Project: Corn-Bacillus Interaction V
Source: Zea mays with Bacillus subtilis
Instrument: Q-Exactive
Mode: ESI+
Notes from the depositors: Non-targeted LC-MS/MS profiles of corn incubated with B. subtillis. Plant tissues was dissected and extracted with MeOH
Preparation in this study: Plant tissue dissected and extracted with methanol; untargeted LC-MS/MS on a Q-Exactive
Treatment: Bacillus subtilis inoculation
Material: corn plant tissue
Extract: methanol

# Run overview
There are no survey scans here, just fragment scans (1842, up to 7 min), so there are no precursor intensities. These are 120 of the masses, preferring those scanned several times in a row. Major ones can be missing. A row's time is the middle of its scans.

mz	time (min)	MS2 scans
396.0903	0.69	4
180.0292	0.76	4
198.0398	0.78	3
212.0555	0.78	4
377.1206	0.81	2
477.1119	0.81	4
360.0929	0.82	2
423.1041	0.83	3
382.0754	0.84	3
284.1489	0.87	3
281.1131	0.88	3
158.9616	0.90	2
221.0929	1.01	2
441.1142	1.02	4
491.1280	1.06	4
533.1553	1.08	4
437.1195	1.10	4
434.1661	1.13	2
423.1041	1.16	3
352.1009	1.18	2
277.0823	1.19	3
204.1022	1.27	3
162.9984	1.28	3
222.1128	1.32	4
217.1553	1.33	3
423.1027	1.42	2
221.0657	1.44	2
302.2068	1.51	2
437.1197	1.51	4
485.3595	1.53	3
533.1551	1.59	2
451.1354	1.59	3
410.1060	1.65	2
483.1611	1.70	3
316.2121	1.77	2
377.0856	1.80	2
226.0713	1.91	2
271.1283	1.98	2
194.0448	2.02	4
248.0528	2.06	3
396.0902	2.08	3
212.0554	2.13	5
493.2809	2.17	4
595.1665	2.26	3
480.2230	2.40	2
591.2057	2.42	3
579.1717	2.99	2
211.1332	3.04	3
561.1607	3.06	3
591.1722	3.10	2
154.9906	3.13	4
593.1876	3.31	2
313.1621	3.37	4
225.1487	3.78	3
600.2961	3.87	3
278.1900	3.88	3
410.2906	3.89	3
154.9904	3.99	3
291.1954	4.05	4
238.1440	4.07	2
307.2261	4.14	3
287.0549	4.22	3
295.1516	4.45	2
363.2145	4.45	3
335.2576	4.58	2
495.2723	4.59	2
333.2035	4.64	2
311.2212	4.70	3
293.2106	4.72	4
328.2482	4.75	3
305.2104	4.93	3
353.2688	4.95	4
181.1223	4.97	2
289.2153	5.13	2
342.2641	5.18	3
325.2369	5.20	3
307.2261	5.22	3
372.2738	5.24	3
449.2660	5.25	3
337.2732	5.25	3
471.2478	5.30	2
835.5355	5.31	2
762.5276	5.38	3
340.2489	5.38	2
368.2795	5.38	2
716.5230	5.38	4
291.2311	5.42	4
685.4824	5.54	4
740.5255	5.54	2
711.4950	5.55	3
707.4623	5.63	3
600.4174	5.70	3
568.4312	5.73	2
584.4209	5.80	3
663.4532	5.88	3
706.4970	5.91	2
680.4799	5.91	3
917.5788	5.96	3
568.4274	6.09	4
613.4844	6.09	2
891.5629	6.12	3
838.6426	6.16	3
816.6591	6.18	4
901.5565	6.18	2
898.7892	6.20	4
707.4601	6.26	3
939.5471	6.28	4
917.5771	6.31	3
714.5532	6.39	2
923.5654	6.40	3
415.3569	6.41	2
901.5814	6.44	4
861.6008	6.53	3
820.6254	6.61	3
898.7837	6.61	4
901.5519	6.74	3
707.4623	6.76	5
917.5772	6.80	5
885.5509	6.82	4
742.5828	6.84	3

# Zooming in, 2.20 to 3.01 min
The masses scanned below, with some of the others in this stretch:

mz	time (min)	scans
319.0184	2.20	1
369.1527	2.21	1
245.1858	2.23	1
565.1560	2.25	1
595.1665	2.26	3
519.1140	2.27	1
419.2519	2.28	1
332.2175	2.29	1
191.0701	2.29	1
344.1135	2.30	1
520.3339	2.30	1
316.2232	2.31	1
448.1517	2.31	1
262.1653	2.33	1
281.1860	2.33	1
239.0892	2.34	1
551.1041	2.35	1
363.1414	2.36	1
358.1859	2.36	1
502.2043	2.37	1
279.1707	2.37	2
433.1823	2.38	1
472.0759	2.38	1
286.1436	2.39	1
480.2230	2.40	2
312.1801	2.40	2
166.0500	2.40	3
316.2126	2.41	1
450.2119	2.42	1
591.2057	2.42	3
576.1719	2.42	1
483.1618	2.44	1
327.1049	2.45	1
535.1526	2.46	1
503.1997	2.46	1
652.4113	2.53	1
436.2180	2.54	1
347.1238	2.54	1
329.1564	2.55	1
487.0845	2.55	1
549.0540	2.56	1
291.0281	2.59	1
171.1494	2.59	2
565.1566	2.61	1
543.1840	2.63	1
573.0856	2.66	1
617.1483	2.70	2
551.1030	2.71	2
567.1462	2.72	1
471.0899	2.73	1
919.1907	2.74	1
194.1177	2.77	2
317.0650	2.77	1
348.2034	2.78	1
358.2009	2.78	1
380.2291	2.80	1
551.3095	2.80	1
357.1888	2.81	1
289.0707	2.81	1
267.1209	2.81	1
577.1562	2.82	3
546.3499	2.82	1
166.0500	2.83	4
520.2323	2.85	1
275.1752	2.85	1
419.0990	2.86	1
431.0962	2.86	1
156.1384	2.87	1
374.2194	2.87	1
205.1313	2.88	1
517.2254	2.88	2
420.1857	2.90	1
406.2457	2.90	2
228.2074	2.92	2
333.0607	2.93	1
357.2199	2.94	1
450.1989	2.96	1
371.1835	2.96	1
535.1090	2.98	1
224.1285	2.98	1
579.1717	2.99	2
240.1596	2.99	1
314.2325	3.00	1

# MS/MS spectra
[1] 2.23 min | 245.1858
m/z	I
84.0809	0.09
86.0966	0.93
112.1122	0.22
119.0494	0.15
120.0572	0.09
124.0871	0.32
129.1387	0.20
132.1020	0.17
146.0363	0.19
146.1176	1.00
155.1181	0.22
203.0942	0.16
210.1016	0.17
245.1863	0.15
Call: C12H25N2O3+; most likely C12H24N2O3 as [M+H]+. No structure assigned.
Peak formulas, by exact mass:
  245.1863 precursor
  155.1181 C8H15N2O+ (loss of C4H10O2)
  146.1176 C7H16NO2+ (loss of C5H9NO)
  132.1020 C6H14NO2+
  129.1387 C7H17N2+
  119.0494 C8H7O+
  112.1122 C7H14N+
  86.0966 C5H12N+
  84.0809 C5H10N+

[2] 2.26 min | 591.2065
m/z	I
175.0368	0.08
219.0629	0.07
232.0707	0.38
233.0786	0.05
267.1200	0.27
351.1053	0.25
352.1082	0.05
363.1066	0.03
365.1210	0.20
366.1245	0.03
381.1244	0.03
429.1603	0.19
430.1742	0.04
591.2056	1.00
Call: C27H36NaO13+; most likely C27H36O13 as [M+Na]+. No structure assigned. A better scan would help confirm this.
Peak formulas, by exact mass:
  591.2056 precursor
  267.1200 C12H20NaO5+
  233.0786 C11H14NaO4+
  232.0707 C11H13NaO4+•
  219.0629 C10H12NaO4+
  175.0368 C8H8NaO3+

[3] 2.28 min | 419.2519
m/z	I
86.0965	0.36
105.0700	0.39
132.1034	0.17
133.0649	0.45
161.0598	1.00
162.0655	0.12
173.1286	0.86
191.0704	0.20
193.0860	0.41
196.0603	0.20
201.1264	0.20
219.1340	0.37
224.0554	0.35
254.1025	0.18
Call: C18H35N4O7+; most likely C18H34N4O7 as [M+H]+. No structure assigned. A better scan would help confirm this.
Peak formulas, by exact mass:
  224.0554 C10H10NO5+
  219.1340 C9H19N2O4+
  196.0603 C9H10NO4+
  193.0860 C11H13O3+
  191.0704 C11H11O3+
  173.1286 C8H17N2O2+
  161.0598 C10H9O2+
  133.0649 C9H9O+
  105.0700 C8H9+
  86.0965 C5H12N+

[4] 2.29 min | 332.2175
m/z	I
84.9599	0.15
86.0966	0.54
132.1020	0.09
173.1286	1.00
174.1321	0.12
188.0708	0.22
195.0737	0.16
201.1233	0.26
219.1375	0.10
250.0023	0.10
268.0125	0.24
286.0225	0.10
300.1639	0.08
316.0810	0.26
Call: C15H30N3O5+; most likely C15H29N3O5 as [M+H]+. No structure assigned.
Peak formulas, by exact mass:
  219.1375 C14H19O2+
  201.1233 C9H17N2O3+
  173.1286 C8H17N2O2+
  132.1020 C6H14NO2+
  86.0966 C5H12N+
Candidates for C15H29N3O5 [M+H]+, with the chance of each:
  16% Ser-Leu-Leu, CC(C)CC(NC(=O)C(CC(C)C)NC(=O)C(N)CO)C(=O)O
  10% Ser-Ile-Ile, CCC(C)C(NC(=O)C(NC(=O)C(N)CO)C(C)CC)C(=O)O
  6% Thr-Val-Ile, CCC(C)C(NC(=O)C(NC(=O)C(N)C(C)O)C(C)C)C(=O)O
  5% Ser-Leu-Ile, CCC(C)C(NC(=O)C(CC(C)C)NC(=O)C(N)CO)C(=O)O
  5% Ile-Ser-Ile, CCC(C)C(N)C(=O)NC(CO)C(=O)NC(C(=O)O)C(C)CC
  58% none of these

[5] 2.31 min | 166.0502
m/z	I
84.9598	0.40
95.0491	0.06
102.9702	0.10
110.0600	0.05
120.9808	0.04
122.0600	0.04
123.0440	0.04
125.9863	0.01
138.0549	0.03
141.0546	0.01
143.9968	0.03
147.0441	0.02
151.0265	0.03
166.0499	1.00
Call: The ion is C8H8NO3+. Possibly formed in the source.

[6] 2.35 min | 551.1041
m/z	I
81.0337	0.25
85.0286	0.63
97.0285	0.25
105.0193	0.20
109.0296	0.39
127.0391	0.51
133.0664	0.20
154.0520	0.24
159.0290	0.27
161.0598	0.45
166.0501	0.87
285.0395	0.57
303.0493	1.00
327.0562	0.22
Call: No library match. No formula scored well. Small ions: 85.0286 C4H5O2+.

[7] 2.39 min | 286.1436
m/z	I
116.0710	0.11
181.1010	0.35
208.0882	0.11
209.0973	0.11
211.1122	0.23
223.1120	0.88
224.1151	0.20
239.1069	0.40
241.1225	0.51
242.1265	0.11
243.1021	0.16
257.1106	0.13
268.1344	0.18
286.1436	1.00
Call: C17H20NO3+; most likely C17H19NO3 as [M+H]+. No structure assigned.
Peak formulas, by exact mass:
  286.1436 precursor
  268.1344 C17H18NO2+ (loss of H2O)
  243.1021 C15H15O3+ (loss of C2H5N)
  241.1225 C16H17O2+ (loss of CH3NO)
  239.1069 C16H15O2+ (loss of CH5NO)
  223.1120 C16H15O+ (loss of CH5NO2)
  211.1122 C15H15O+ (loss of C2H5NO2)
  209.0973 C15H13O+ (loss of C2H7NO2)
  208.0882 C15H12O+•
  181.1010 C14H13+
  116.0710 C5H10NO2+

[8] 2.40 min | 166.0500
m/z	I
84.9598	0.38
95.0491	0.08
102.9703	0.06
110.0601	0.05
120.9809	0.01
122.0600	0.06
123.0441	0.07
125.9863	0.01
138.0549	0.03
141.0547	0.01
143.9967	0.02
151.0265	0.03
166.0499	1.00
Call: The ion is C8H8NO3+. Possibly formed in the source.

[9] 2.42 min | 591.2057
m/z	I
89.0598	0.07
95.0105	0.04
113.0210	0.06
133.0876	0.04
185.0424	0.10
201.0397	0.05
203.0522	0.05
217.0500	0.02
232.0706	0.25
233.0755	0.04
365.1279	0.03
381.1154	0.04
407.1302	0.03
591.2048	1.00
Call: C27H36NaO13+; most likely C27H36O13 as [M+Na]+. No structure assigned.
Peak formulas, by exact mass:
  591.2048 precursor
  407.1302 C18H24NaO9+
  381.1154 C16H22NaO9+
  365.1279 C11H25O13+
  232.0706 C11H13NaO4+•
  217.0500 C12H9O4+
  203.0522 C6H12NaO6+
  201.0397 C8H9O6+
  185.0424 C6H10NaO5+
  113.0210 C3H6NaO3+
  95.0105 C3H4NaO2+
  89.0598 C4H9O2+
Candidates for C27H36O13 [M+Na]+, with the chance of each:
  6% Citrusin B, COc1cc(C(O)C(CO)Oc2c(OC)cc(C=CCO)cc2OC)ccc1OC1OC(CO)C(O)C(O)C1O
  5% COc1cc(C(O)C(COC2OC(CO)C(O)C(O)C2O)Oc2c(OC)cc(C=CCO)cc2OC)ccc1O
  5% Guaiacylglycerol beta-sinapyl ether 7-O-glucoside, COc1cc(C(OC2OC(CO)C(O)C(O)C2O)C(CO)Oc2c(OC)cc(C=CCO)cc2OC)ccc1O
  84% none of these

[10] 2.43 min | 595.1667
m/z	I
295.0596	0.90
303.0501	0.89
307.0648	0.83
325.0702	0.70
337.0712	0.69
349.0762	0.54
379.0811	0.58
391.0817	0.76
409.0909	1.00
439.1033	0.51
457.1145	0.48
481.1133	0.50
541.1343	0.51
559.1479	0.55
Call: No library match. No formula scored well. Mass differences fit 2 H2O to 559.1479, 3 H2O to 541.1343.

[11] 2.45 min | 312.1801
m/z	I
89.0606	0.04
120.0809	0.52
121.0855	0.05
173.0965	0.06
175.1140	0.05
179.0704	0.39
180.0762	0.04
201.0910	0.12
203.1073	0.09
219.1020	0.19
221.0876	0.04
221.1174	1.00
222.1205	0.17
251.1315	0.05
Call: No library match. Tentative formulas, best first: C16H26NO5+, score 0.69. Assuming C16H26NO5+: assigned ions: 221.1174 C13H17O3+, 219.1020 C13H15O3+, 203.1073 C13H15O2+, 201.0910 C13H13O2+, 179.0704 C10H11O3+, 120.0809 C8H10N+. Mass differences fit C3H9NO2 to 221.1174.

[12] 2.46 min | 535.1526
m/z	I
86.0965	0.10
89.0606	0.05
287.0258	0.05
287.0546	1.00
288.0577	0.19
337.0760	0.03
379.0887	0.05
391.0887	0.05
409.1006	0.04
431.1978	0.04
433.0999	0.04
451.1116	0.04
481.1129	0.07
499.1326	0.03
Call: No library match. Tentative formulas, best first: C22H28N2NaO12+, score 0.12. Small ions: 86.0965 C5H12N+.

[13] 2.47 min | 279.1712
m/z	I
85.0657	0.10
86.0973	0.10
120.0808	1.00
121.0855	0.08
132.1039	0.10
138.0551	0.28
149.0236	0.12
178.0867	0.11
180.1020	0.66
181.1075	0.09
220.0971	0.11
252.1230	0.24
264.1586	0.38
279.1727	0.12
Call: C15H23N2O3+; most likely C15H22N2O3 as [M+H]+. No structure assigned.
Peak formulas, by exact mass:
  279.1727 precursor
  220.0971 C12H14NO3+ (loss of C3H9N)
  180.1020 C10H14NO2+ (loss of C5H9NO)
  178.0867 C10H12NO2+
  149.0236 C8H5O3+
  138.0551 C7H8NO2+
  120.0808 C8H10N+
  86.0973 C5H12N+
  85.0657 C5H9O+

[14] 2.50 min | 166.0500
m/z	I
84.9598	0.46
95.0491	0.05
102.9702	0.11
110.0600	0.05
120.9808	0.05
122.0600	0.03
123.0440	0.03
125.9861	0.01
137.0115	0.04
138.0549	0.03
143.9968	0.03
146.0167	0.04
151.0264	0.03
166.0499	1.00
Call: Tentative composition C8H8NO3+. Possibly formed in the source.

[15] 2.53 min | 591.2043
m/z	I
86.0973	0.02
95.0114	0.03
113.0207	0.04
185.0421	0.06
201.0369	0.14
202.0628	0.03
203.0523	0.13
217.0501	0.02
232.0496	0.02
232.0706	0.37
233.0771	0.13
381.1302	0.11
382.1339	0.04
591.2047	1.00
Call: C27H36NaO13+; most likely C27H36O13 as [M+Na]+. No structure assigned.
Peak formulas, by exact mass:
  591.2047 precursor
  381.1302 C20H22NaO6+
  233.0771 C11H14NaO4+
  232.0706 C11H13NaO4+•
  217.0501 C12H9O4+
  203.0523 C6H12NaO6+
  201.0369 C6H10NaO6+
  185.0421 C6H10NaO5+
  113.0207 C3H6NaO3+
  95.0114 C3H4NaO2+
Candidates for C27H36O13 [M+Na]+, with the chance of each:
  46% Guaiacylglycerol beta-sinapyl ether 7-O-glucoside, COc1cc(C(OC2OC(CO)C(O)C(O)C2O)C(CO)Oc2c(OC)cc(C=CCO)cc2OC)ccc1O
  13% COc1cc(C=CCO)ccc1OC(CO)C(OC1OC(CO)C(O)C(O)C1O)c1cc(OC)c(O)c(OC)c1
  6% Citrusin B, COc1cc(C(O)C(CO)Oc2c(OC)cc(C=CCO)cc2OC)ccc1OC1OC(CO)C(O)C(O)C1O
  35% none of these

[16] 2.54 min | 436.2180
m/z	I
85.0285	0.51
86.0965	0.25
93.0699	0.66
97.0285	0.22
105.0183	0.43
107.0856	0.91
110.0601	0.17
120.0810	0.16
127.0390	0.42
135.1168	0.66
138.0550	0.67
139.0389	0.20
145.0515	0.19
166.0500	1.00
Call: The ion is C19H34NO10+.
Peak formulas, by exact mass:
  166.0500 C8H8NO3+
  139.0389 C7H7O3+
  135.1168 C10H15+
  127.0390 C6H7O3+
  107.0856 C8H11+
  105.0183 C3H5O4+
  97.0285 C5H5O2+
  93.0699 C7H9+
  85.0285 C4H5O2+

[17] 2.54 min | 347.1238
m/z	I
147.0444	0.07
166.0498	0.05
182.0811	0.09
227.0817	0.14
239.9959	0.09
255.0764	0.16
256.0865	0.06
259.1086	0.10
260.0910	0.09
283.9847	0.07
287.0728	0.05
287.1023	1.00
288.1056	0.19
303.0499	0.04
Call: C17H19N2O6+; most likely C17H18N2O6 as [M+H]+. No structure assigned.
Peak formulas, by exact mass:
  287.1023 C15H15N2O4+ (loss of C2H4O2)
  260.0910 C14H14NO4+ (loss of C3H5NO2)
  259.1086 C14H15N2O3+ (loss of C3H4O3)
  255.0764 C14H11N2O3+ (loss of C3H8O3)
  227.0817 C13H11N2O2+
  182.0811 C9H12NO3+
  166.0498 C8H8NO3+
  147.0444 C9H7O2+

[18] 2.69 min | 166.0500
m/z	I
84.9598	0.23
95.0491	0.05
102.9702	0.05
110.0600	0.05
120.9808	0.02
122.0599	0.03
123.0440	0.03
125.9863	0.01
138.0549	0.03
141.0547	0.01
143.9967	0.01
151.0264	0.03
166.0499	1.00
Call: Probably not a sample metabolite as such: calcium adduct ion, CaC2H12N3O3+.

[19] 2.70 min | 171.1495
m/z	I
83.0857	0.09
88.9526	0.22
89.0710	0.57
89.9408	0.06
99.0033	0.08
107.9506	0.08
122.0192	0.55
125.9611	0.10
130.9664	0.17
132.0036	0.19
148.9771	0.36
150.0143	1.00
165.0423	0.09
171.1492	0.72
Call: Tentative composition C9H19N2O+. This spectrum alone may not be enough to confirm it. Much of the strong signal is not assigned to this ion.

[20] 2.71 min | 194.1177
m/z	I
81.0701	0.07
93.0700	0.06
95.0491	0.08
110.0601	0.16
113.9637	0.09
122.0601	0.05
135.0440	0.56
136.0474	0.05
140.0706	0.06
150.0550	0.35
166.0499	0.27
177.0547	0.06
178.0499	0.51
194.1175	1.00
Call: C11H16NO2+; most likely C11H15NO2 as [M+H]+. No structure assigned.
Peak formulas, by exact mass:
  194.1175 precursor
  150.0550 C8H8NO2+ (loss of C3H8)
  140.0706 C7H10NO2+ (loss of C4H6)
  135.0440 C8H7O2+ (loss of C3H9N)
  122.0601 C7H8NO+ (loss of C4H8O)
  110.0601 C6H8NO+ (loss of C5H8O)
  95.0491 C6H7O+ (loss of C5H9NO)
  93.0700 C7H9+
  81.0701 C6H9+

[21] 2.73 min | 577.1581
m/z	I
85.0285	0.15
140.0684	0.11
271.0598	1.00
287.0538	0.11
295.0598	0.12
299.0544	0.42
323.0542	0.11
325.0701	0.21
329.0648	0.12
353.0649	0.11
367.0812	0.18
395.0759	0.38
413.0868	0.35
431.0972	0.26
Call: C27H29O14+; most likely C27H28O14 as [M+H]+. No structure assigned. A better scan would help confirm this.
Peak formulas, by exact mass:
  431.0972 C21H19O10+
  413.0868 C21H17O9+
  395.0759 C21H15O8+
  367.0812 C20H15O7+
  353.0649 C19H13O7+
  329.0648 C17H13O7+
  325.0701 C18H13O6+
  323.0542 C18H11O6+
  299.0544 C16H11O6+
  295.0598 C17H11O5+
  287.0538 C15H11O6+
  271.0598 C15H11O5+
  85.0285 C4H5O2+

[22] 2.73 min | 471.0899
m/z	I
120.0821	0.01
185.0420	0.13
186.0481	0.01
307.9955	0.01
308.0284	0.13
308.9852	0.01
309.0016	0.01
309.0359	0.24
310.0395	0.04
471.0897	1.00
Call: The ion is C21H20NaO11+.
Peak formulas, by exact mass:
  471.0897 precursor
  309.0359 C15H10NaO6+
  308.0284 C15H9NaO6+•
  185.0420 C6H10NaO5+

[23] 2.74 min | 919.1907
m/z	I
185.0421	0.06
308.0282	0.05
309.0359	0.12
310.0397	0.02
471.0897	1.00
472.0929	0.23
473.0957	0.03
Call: The ion is C42H40NaO22+.
Peak formulas, by exact mass:
  309.0359 C15H10NaO6+
  185.0421 C6H10NaO5+

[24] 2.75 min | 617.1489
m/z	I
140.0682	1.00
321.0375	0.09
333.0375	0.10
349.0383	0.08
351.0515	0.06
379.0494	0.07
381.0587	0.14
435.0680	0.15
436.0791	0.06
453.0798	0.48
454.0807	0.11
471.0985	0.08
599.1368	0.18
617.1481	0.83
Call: The ion is C27H30NaO15+.

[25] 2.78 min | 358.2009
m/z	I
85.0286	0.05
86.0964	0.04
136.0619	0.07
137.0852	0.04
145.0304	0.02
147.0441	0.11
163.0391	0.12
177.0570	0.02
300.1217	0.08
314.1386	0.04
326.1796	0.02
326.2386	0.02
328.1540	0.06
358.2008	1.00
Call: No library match. No formula scored well. Small ions: 86.0964 C5H12N+, 85.0286 C4H5O2+.

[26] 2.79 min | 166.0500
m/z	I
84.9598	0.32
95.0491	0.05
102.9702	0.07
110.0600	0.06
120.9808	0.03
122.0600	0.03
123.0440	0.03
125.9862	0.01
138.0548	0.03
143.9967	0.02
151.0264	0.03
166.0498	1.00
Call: Probably not a sample metabolite as such: calcium adduct ion, CaC2H12N3O3+.

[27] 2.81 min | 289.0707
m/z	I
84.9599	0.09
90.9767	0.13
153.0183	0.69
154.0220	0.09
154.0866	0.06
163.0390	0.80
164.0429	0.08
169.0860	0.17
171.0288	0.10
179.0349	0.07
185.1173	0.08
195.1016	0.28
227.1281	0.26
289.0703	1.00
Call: C15H13O6+; most likely C15H12O6 as [M+H]+. No structure assigned.
Peak formulas, by exact mass:
  289.0703 precursor
  179.0349 C9H7O4+
  171.0288 C7H7O5+
  163.0390 C9H7O3+
  153.0183 C7H5O4+
Candidates for C15H12O6 [M+H]+, with the chance of each:
  17% Eriodictyol, O=C1CC(c2ccc(O)c(O)c2)Oc2cc(O)cc(O)c21
  7% 2',3,4,4',6'-pentahydroxychalcone, O=C(C=Cc1ccc(O)c(O)c1)c1c(O)cc(O)cc1O
  76% none of these

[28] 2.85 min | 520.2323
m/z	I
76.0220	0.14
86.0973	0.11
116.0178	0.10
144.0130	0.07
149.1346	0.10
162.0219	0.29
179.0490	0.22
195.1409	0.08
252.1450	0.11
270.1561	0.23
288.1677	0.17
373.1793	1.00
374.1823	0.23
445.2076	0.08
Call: C22H38N3O9S+; most likely C22H37N3O9S as [M+H]+. No structure assigned.
Peak formulas, by exact mass:
  373.1793 C17H29N2O5S+
  270.1561 C10H24NO7+
  252.1450 C10H22NO6+
  162.0219 C5H8NO3S+
  86.0973 C5H12N+
  76.0220 C2H6NS+

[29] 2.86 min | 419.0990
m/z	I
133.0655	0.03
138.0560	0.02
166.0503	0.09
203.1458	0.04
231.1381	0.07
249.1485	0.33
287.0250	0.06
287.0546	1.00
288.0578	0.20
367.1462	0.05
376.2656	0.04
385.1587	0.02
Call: Tentative composition C20H19O10+. A better scan would help confirm this.
Peak formulas, by exact mass:
  287.0546 C15H11O6+

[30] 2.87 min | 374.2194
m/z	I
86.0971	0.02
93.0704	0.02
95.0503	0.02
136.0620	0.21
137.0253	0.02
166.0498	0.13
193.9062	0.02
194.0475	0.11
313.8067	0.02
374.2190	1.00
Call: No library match. No formula scored well. Small ions: 93.0704 C7H9+, 86.0971 C5H12N+.

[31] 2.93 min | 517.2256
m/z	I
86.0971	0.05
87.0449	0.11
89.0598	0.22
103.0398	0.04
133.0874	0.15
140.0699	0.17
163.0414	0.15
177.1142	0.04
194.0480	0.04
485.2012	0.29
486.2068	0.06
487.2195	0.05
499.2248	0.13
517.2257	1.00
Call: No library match. No formula scored well. Mass differences fit CH4O to 485.2012. Small ions: 103.0398 C4H7O3+, 89.0598 C4H9O2+, 87.0449 C4H7O2+, 86.0971 C5H12N+.

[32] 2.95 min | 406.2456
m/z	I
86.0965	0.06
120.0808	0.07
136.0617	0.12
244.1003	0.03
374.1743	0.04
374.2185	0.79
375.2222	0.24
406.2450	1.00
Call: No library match. No formula scored well. Mass differences fit CH4O to 374.2185. Small ions: 120.0808 C8H10N+, 86.0965 C5H12N+.

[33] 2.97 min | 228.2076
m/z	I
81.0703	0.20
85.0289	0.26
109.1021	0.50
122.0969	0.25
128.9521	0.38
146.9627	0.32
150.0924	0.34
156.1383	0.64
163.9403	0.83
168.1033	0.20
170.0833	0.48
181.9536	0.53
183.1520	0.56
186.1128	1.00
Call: Tentative composition C12H26N3O+. A better scan would help confirm this.

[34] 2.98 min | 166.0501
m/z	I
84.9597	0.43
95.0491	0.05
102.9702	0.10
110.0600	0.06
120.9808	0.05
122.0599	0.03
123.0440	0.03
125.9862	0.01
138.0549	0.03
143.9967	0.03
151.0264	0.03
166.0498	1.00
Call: Probably not a sample metabolite as such: calcium adduct ion, CaC2H12N3O3+.

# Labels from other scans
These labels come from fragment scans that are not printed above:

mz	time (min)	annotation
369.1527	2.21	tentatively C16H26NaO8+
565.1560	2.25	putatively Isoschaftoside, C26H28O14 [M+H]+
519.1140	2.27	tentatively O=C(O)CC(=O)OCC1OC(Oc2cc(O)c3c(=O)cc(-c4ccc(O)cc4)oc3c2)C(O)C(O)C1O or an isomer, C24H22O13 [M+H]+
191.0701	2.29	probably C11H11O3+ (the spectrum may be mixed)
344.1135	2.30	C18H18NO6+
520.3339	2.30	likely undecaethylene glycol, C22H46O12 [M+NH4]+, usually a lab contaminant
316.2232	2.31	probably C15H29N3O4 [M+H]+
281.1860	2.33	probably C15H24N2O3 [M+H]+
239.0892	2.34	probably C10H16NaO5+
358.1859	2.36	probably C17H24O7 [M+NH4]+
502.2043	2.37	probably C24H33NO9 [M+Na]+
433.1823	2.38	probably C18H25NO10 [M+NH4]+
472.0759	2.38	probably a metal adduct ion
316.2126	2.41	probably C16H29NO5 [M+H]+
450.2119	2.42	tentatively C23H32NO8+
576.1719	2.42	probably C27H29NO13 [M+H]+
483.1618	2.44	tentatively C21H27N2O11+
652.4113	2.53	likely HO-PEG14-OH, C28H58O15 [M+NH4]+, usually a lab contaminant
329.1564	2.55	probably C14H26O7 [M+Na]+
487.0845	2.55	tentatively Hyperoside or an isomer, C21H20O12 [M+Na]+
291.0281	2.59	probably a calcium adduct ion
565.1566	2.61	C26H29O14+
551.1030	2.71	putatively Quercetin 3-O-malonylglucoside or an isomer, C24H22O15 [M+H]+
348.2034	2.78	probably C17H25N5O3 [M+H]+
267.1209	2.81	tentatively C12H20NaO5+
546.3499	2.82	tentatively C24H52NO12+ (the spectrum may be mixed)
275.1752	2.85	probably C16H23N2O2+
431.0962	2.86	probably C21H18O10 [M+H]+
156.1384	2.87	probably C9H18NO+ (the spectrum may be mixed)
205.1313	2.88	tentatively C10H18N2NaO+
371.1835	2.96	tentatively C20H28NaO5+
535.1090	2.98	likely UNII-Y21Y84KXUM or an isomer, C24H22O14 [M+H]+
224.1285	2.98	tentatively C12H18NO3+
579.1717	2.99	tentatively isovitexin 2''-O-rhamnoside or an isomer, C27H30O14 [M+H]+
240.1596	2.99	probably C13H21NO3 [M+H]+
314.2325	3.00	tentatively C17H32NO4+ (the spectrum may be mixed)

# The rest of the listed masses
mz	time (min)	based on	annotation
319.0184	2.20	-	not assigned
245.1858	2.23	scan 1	probably C12H24N2O3 [M+H]+
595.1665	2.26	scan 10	not assigned
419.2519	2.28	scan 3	probably C18H34N4O7 [M+H]+
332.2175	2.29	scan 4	probably C15H29N3O5 [M+H]+
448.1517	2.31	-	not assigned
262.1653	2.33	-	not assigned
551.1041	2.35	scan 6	not assigned
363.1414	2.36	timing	probably [M+Na]+ of the molecule that gives 358.1859 (C17H24O7)
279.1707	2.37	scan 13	probably C15H22N2O3 [M+H]+
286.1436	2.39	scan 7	probably C17H19NO3 [M+H]+
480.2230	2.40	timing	probably [M+H]+ of the molecule that gives 502.2043 (C24H33NO9)
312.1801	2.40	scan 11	not assigned
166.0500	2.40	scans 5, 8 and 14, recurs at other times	probably C8H8NO3+ (perhaps background, or a peak's tail)
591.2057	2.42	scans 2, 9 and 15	probably C27H36O13 [M+Na]+
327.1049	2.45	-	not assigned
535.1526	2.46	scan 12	not assigned
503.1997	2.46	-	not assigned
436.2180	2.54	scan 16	C19H34NO10+
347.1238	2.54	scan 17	probably C17H18N2O6 [M+H]+
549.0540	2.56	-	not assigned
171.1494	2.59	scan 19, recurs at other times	tentatively C9H19N2O+ (the spectrum may be mixed) (perhaps background, or a peak's tail)
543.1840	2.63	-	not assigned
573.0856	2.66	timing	probably [M+Na]+ of the molecule that gives 551.1030 (putatively Quercetin 3-O-malonylglucoside or an isomer)
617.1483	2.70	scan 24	probably C27H30NaO15+
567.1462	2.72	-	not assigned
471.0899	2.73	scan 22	C21H20NaO11+
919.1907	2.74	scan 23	C42H40NaO22+
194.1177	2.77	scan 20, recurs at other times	probably C11H15NO2 [M+H]+ (perhaps background, or a peak's tail)
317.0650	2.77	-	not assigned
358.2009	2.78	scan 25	not assigned
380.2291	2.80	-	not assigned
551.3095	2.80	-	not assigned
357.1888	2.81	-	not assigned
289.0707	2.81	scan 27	probably C15H12O6 [M+H]+
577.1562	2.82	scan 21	probably C27H28O14 [M+H]+
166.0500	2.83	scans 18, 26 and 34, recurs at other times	probably a calcium adduct ion (perhaps background, or a peak's tail)
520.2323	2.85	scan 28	probably C22H37N3O9S [M+H]+
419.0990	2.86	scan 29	tentatively C20H19O10+
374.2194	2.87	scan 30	not assigned
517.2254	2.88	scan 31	not assigned
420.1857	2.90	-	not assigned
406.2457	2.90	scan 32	not assigned
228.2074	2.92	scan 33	tentatively C12H26N3O+
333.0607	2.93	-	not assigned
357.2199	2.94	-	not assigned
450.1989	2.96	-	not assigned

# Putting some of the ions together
- At 2.36 min, 2 masses probably come from one molecule, C17H24O7: 358.1859 [M+NH4]+ and 363.1414 [M+Na]+.
- At 2.37 min, 2 masses probably come from one molecule, C24H33NO9: 502.2043 [M+Na]+ and 480.2230 [M+H]+.
- At 2.71 min, 2 masses probably come from one molecule, putatively Quercetin 3-O-malonylglucoside or an isomer (C24H22O15): 551.1030 [M+H]+ and 573.0856 [M+Na]+.